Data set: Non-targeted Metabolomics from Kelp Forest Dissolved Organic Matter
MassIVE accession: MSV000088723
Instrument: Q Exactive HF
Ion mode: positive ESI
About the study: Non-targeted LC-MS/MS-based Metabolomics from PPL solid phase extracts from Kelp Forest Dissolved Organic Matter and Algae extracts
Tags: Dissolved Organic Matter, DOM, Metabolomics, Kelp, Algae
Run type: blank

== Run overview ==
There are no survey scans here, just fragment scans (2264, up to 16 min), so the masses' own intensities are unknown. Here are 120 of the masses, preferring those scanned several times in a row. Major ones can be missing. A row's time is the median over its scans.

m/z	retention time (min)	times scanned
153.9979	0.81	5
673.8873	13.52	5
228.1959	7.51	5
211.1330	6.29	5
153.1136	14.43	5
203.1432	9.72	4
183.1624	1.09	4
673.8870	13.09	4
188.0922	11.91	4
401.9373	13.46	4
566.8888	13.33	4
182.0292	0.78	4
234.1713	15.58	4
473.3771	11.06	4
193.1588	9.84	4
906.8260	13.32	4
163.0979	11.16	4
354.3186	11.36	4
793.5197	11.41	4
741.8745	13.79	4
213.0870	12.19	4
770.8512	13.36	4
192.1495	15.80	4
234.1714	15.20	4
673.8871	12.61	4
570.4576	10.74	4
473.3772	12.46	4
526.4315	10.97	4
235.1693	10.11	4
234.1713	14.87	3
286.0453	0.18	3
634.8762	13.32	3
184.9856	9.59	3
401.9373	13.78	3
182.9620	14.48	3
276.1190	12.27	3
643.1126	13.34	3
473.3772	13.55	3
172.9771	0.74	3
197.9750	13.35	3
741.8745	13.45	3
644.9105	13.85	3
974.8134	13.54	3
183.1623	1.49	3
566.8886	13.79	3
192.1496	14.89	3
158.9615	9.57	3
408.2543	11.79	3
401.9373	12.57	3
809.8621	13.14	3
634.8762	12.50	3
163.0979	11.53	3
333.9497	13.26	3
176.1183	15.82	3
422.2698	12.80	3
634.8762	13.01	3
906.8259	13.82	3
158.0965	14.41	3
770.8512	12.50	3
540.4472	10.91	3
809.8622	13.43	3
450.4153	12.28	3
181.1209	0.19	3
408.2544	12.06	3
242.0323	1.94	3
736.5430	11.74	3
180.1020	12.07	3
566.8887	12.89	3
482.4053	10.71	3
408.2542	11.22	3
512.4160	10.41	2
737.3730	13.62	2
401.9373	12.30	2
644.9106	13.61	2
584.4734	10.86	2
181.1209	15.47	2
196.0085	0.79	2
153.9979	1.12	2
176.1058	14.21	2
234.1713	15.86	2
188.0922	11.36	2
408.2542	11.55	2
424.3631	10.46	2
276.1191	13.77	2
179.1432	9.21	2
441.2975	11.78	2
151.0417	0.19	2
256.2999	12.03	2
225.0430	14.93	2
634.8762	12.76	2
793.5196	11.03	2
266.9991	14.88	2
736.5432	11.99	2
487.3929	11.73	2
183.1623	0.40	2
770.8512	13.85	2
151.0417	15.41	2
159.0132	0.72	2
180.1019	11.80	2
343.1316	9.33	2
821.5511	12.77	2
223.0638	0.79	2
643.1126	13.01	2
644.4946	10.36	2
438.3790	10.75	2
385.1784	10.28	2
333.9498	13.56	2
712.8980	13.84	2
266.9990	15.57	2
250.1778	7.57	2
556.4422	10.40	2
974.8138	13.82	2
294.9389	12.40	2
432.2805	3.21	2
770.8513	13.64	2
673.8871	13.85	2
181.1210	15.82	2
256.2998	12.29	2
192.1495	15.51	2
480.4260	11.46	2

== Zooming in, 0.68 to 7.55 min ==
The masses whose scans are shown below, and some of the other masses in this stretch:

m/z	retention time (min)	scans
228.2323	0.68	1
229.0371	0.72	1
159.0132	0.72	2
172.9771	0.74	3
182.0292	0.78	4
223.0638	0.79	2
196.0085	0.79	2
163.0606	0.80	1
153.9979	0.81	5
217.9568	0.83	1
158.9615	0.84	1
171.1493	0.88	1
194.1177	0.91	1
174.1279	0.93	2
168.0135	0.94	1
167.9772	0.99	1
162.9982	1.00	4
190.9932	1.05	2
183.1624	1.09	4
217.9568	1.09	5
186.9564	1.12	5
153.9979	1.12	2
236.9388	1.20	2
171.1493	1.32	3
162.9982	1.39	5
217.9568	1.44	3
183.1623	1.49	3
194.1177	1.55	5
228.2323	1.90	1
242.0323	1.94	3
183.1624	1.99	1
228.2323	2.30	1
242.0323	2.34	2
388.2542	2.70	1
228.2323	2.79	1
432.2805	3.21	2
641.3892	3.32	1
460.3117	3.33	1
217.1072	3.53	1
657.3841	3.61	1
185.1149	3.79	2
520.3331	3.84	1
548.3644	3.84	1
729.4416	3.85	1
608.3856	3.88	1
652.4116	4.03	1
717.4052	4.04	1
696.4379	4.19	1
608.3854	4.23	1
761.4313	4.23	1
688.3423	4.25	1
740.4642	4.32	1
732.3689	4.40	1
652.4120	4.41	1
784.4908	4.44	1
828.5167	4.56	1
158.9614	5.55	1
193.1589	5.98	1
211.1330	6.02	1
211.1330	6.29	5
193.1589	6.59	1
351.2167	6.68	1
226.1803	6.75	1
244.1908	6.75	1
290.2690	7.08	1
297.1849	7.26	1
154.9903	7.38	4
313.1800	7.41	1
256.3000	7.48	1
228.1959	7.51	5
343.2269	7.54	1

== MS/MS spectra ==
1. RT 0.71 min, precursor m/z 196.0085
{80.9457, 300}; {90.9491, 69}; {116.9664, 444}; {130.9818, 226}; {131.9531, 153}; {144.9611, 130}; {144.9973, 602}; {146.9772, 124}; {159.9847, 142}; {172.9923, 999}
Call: Reads as inorganic or metal-containing ion.

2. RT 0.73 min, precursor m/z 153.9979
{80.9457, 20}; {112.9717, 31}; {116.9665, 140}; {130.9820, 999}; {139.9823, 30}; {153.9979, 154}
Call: Reads as inorganic or metal-containing ion.

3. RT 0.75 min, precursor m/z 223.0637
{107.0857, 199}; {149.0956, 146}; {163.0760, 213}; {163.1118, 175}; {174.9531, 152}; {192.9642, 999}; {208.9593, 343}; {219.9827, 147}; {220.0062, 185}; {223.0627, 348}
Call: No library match. Formula: undetermined.

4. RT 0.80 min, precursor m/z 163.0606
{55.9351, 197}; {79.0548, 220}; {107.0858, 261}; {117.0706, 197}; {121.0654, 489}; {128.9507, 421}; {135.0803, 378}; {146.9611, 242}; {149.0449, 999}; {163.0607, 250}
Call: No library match. Formula: undetermined.

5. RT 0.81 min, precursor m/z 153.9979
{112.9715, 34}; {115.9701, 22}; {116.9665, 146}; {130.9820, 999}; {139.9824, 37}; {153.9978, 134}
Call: Reads as inorganic or metal-containing ion.

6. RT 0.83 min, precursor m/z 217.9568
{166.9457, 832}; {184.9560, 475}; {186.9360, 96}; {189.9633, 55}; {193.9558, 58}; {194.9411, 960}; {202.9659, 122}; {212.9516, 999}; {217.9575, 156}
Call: Reads as inorganic or metal-containing ion.

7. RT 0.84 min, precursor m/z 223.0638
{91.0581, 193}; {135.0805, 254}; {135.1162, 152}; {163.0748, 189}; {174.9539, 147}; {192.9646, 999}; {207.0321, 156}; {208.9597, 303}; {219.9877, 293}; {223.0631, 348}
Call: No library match. Formula: undetermined.

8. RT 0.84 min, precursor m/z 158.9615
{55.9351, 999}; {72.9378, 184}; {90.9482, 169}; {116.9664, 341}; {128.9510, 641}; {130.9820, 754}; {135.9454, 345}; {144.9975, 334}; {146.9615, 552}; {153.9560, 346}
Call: Reads as salt cluster ion.

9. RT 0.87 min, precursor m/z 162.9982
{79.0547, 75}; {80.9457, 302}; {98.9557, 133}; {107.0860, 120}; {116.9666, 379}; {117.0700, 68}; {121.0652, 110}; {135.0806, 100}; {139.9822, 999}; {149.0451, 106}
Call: Reads as inorganic or metal-containing ion. This scan alone may not settle the call.

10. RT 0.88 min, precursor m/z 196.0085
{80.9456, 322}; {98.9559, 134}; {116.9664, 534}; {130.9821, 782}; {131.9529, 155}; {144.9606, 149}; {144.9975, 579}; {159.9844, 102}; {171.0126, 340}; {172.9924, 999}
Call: Reads as inorganic or metal-containing ion. This scan alone may not settle the call.

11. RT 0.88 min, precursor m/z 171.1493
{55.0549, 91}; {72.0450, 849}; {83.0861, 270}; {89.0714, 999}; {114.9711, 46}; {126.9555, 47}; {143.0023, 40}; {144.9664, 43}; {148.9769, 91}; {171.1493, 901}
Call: Ion C9H19N2O+, likely [M+H]+ of C9H18N2O; structure open. This scan alone may not settle the call.
Peak assignments: 55.0549 = C4H7+ | 72.0450 = C3H6NO+ | 83.0861 = C6H11+ | 89.0714 = C3H9N2O+ | 171.1493 = C9H19N2O+ precursor
Candidates for C9H18N2O [M+H]+, with the chance of each: 3-Cyclohexyl-1,1-dimethylurea, CN(C)C(=O)NC1CCCCC1 46% | not listed 54%

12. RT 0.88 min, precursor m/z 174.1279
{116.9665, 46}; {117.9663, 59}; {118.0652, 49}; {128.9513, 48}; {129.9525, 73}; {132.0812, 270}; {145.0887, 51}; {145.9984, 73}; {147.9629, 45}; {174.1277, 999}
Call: Ion C12H16N+, likely [M+H]+ of C12H15N; structure open.

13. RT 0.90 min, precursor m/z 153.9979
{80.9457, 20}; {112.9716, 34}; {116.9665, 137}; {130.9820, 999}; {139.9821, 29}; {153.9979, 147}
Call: Reads as inorganic or metal-containing ion.

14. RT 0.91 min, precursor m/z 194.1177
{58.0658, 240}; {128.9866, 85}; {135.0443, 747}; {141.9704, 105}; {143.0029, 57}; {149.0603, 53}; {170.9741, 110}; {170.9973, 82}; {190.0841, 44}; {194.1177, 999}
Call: The ion is C11H16NO2+. This scan alone may not settle the call.
Peak assignments: 58.0658 = C3H8N+ | 135.0443 = C8H7O2+ | 149.0603 = C9H9O2+ | 194.1177 = C11H16NO2+ precursor
Candidates for C11H15NO2 [M+H]+, with the chance of each: 2-phenyl-2-(propylamino)acetic acid, CCCNC(C(=O)O)c1ccccc1 16% | not listed 84%

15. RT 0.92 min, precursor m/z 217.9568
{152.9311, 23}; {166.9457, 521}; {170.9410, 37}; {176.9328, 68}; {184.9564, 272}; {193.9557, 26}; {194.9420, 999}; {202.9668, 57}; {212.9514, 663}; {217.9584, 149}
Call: Reads as inorganic or metal-containing ion.

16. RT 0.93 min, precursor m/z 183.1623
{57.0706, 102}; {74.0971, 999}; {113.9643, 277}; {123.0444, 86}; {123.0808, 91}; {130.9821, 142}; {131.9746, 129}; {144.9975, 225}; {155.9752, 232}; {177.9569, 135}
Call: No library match. Formula: undetermined.

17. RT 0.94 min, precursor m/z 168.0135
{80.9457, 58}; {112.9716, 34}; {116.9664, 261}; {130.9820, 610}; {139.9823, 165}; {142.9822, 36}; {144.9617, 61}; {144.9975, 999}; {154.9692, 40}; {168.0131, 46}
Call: Reads as inorganic or metal-containing ion.

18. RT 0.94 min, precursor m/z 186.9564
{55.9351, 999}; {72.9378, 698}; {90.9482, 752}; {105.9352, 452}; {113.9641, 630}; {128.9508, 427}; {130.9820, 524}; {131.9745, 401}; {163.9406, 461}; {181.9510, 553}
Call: Reads as inorganic or metal-containing ion.

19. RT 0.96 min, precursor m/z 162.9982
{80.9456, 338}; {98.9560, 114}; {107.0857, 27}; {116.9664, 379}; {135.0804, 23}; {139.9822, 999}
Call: Reads as inorganic or metal-containing ion.

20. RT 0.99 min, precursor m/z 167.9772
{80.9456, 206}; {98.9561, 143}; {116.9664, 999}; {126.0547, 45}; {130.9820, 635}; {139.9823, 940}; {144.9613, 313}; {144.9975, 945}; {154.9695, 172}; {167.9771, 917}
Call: Reads as inorganic or metal-containing ion.

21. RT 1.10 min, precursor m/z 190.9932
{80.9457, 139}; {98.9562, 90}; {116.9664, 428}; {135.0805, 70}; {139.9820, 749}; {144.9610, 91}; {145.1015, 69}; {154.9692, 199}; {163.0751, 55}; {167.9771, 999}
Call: Reads as inorganic or metal-containing ion.

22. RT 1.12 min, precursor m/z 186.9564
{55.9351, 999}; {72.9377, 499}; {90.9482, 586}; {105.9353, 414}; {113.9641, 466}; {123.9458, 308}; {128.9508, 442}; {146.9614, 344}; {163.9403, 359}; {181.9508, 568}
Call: Reads as inorganic or metal-containing ion.

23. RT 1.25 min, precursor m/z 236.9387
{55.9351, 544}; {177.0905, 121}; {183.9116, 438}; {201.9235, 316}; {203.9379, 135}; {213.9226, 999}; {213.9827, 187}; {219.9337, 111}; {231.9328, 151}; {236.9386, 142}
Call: Reads as inorganic or metal-containing ion.

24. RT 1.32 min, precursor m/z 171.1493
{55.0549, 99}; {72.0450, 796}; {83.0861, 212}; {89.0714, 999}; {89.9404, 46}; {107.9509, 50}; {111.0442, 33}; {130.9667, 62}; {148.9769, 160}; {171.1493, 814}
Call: Ion C9H19N2O+, likely [M+H]+ of C9H18N2O; structure open.
Peak assignments: 55.0549 = C4H7+ | 72.0450 = C3H6NO+ | 83.0861 = C6H11+ | 89.0714 = C3H9N2O+ | 171.1493 = C9H19N2O+ precursor
Candidates for C9H18N2O [M+H]+, with the chance of each: 3-Cyclohexyl-1,1-dimethylurea, CN(C)C(=O)NC1CCCCC1 14% | not listed 86%

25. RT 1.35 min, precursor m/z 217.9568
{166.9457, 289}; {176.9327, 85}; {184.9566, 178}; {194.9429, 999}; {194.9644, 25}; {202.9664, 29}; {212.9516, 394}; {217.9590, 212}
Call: Reads as inorganic or metal-containing ion.

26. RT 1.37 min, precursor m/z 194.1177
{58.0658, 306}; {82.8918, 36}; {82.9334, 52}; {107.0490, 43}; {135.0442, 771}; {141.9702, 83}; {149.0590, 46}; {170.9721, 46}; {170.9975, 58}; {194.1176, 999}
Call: [M]+ of C11H16NO2; best candidate, uncertain: (4-carboxyphenyl)methyl-trimethylazanium, C[N+](C)(C)Cc1ccc(C(=O)O)cc1.
Peak assignments: 58.0658 = C3H8N+ | 107.0490 = C7H7O+ | 135.0442 = C8H7O2+ | 194.1176 = C11H16NO2+ precursor
Candidates for C11H16NO2 [M]+, with the chance of each: (4-carboxyphenyl)methyl-trimethylazanium, C[N+](C)(C)Cc1ccc(C(=O)O)cc1 56% | (3-carboxyphenyl)methyl-trimethylazanium, C[N+](C)(C)Cc1cccc(C(=O)O)c1 6% | not listed 38%

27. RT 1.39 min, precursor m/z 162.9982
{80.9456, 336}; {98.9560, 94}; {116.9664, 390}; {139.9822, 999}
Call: Reads as inorganic or metal-containing ion.

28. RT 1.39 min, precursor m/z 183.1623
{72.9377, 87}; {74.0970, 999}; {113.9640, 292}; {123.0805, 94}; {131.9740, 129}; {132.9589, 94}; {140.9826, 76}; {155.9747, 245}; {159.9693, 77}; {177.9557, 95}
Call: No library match. Formula: undetermined.

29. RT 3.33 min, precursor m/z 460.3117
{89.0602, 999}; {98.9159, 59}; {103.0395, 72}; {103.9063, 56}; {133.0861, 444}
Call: Ion C20H46NO10+, likely [M+NH4]+ of C20H42O10; structure open. Class: Organooxygen compounds.
Peak assignments: 89.0602 = C4H9O2+ | 103.0395 = C4H7O3+ | 133.0861 = C6H13O3+
Candidates for C20H42O10 [M+NH4]+, with the chance of each: PEG-10EO, CCOCCOCCOCCOCCOCCOCCOCCOCCOCCO 12% | OCCOCCOCCOCCOCCCCOCCOCCOCCOCCO 9% | not listed 79%

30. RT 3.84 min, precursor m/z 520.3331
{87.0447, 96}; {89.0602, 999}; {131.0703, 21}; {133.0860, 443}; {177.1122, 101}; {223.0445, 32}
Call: Level 2: undecaethylene glycol | C22H46O12 | [M+NH4]+ | OCCOCCOCCOCCOCCOCCOCCOCCOCCOCCOCCO. Compound class: Organic oxygen compounds > Organooxygen compounds.
Peak assignments: 87.0447 = C4H7O2+ | 89.0602 = C4H9O2+ from *CCOCCO | 131.0703 = C6H11O3+ | 133.0860 = C6H13O3+ from *CCOCCOCCO | 177.1122 = C8H17O4+ from *CCOCCOCCOCCO

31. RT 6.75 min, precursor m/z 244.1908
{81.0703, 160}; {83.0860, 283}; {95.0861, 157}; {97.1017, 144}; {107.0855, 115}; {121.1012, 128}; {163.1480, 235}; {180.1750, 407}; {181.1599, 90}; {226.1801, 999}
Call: Ion C13H26NO3+, likely [M+H]+ of C13H25NO3; structure open. Class: Fatty Acyls.
Peak assignments: 81.0703 = C6H9+ | 83.0860 = C6H11+ | 95.0861 = C7H11+ | 97.1017 = C7H13+ | 107.0855 = C8H11+ | 121.1012 = C9H13+ | 163.1480 = C12H19+ | 180.1750 = C12H22N+ | 181.1599 = C12H21O+ | 226.1801 = C13H24NO2+
Candidates for C13H25NO3 [M+H]+, with the chance of each: 13-amino-13-oxotridecanoic acid, NC(=O)CCCCCCCCCCCC(=O)O (in silico) 21% | not listed 79%

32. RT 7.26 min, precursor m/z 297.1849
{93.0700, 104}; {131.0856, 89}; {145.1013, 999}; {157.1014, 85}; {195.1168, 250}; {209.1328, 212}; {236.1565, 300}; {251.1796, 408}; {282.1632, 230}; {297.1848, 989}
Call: The ion is C20H25O2+. Class: Prenol lipids.
Peak assignments: 93.0700 = C7H9+ | 131.0856 = C10H11+ | 145.1013 = C11H13+ | 157.1014 = C12H13+ | 195.1168 = C15H15+ | 209.1328 = C16H17+ | 236.1565 = C18H20+• | 251.1796 = C19H23+ | 297.1848 = C20H25O2+ precursor

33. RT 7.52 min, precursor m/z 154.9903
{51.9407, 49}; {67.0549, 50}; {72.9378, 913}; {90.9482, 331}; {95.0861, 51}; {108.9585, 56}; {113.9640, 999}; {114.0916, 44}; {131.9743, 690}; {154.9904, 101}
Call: Reads as inorganic or metal-containing ion.

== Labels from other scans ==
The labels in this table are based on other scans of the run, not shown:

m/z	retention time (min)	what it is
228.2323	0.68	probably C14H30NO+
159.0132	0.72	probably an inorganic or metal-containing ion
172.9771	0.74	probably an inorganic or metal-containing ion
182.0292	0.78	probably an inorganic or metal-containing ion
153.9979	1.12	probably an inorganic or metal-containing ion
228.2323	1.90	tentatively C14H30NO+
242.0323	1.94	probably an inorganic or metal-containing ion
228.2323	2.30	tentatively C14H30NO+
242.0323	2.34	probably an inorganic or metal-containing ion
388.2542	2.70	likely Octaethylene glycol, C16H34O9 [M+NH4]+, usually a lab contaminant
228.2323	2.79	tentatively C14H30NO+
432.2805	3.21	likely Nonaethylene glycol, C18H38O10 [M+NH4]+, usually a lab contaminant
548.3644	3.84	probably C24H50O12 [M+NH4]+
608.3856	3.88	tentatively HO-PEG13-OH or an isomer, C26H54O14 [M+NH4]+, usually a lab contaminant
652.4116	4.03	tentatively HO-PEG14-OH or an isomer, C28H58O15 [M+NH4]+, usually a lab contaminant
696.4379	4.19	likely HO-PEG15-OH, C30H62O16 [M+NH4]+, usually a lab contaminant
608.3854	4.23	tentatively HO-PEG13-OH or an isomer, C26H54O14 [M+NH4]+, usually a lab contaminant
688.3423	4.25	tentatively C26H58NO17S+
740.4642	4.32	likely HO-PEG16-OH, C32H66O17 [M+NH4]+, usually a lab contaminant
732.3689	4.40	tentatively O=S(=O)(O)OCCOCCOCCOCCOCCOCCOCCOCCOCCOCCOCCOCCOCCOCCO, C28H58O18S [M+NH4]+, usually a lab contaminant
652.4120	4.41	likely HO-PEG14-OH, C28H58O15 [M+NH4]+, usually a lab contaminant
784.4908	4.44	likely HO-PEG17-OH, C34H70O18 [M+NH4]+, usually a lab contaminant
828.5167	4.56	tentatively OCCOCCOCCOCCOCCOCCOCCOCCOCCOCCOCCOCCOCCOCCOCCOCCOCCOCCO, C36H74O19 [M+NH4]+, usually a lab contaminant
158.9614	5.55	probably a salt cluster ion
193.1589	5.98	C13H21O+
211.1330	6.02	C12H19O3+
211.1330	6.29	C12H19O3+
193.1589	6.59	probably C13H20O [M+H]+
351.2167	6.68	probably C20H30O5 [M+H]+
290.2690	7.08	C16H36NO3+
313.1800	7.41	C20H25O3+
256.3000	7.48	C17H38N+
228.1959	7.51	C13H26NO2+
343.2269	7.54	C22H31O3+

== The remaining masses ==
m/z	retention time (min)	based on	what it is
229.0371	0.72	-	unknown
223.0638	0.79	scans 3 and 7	unknown
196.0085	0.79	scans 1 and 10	probably an inorganic or metal-containing ion
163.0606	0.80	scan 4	unknown
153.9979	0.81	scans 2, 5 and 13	probably an inorganic or metal-containing ion
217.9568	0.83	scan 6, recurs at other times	probably an inorganic or metal-containing ion (perhaps background, or a peak's tail)
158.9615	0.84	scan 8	probably a salt cluster ion
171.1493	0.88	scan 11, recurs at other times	probably C9H18N2O [M+H]+ (perhaps background, or a peak's tail)
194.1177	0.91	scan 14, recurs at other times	probably C11H16NO2+ (perhaps background, or a peak's tail)
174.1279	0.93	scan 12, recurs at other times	probably C12H15N [M+H]+ (perhaps background, or a peak's tail)
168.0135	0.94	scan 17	probably an inorganic or metal-containing ion
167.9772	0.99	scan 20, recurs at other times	probably an inorganic or metal-containing ion (perhaps background, or a peak's tail)
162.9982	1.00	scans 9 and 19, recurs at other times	probably an inorganic or metal-containing ion (perhaps background, or a peak's tail)
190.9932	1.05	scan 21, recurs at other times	probably an inorganic or metal-containing ion (perhaps background, or a peak's tail)
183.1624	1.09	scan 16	unknown
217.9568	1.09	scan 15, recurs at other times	probably an inorganic or metal-containing ion (perhaps background, or a peak's tail)
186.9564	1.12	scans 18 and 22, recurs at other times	probably an inorganic or metal-containing ion (perhaps background, or a peak's tail)
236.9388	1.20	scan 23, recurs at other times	probably an inorganic or metal-containing ion (perhaps background, or a peak's tail)
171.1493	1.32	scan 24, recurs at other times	probably C9H18N2O [M+H]+ (perhaps background, or a peak's tail)
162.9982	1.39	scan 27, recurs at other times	probably an inorganic or metal-containing ion (perhaps background, or a peak's tail)
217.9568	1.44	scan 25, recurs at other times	probably an inorganic or metal-containing ion (perhaps background, or a peak's tail)
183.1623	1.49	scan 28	unknown
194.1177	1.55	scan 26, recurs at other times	tentatively (4-carboxyphenyl)methyl-trimethylazanium, C11H16NO2 [M]+, usually a lab contaminant (perhaps background, or a peak's tail)
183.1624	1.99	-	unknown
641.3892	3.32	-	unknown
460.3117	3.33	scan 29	probably C20H42O10 [M+NH4]+
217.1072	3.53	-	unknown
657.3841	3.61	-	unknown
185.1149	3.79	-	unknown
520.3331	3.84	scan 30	putatively undecaethylene glycol, C22H46O12 [M+NH4]+, usually a lab contaminant
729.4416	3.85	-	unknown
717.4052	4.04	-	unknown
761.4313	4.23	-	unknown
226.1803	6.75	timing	probably [M+H-H2O]+ of the molecule that gives 244.1908 (C13H25NO3)
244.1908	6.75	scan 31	probably C13H25NO3 [M+H]+
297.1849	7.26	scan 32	C20H25O2+
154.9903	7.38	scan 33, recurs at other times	probably an inorganic or metal-containing ion (perhaps background, or a peak's tail)

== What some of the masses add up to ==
- At 6.75 min, 2 masses probably come from one molecule, C13H25NO3: 244.1908 [M+H]+ and 226.1803 [M+H-H2O]+.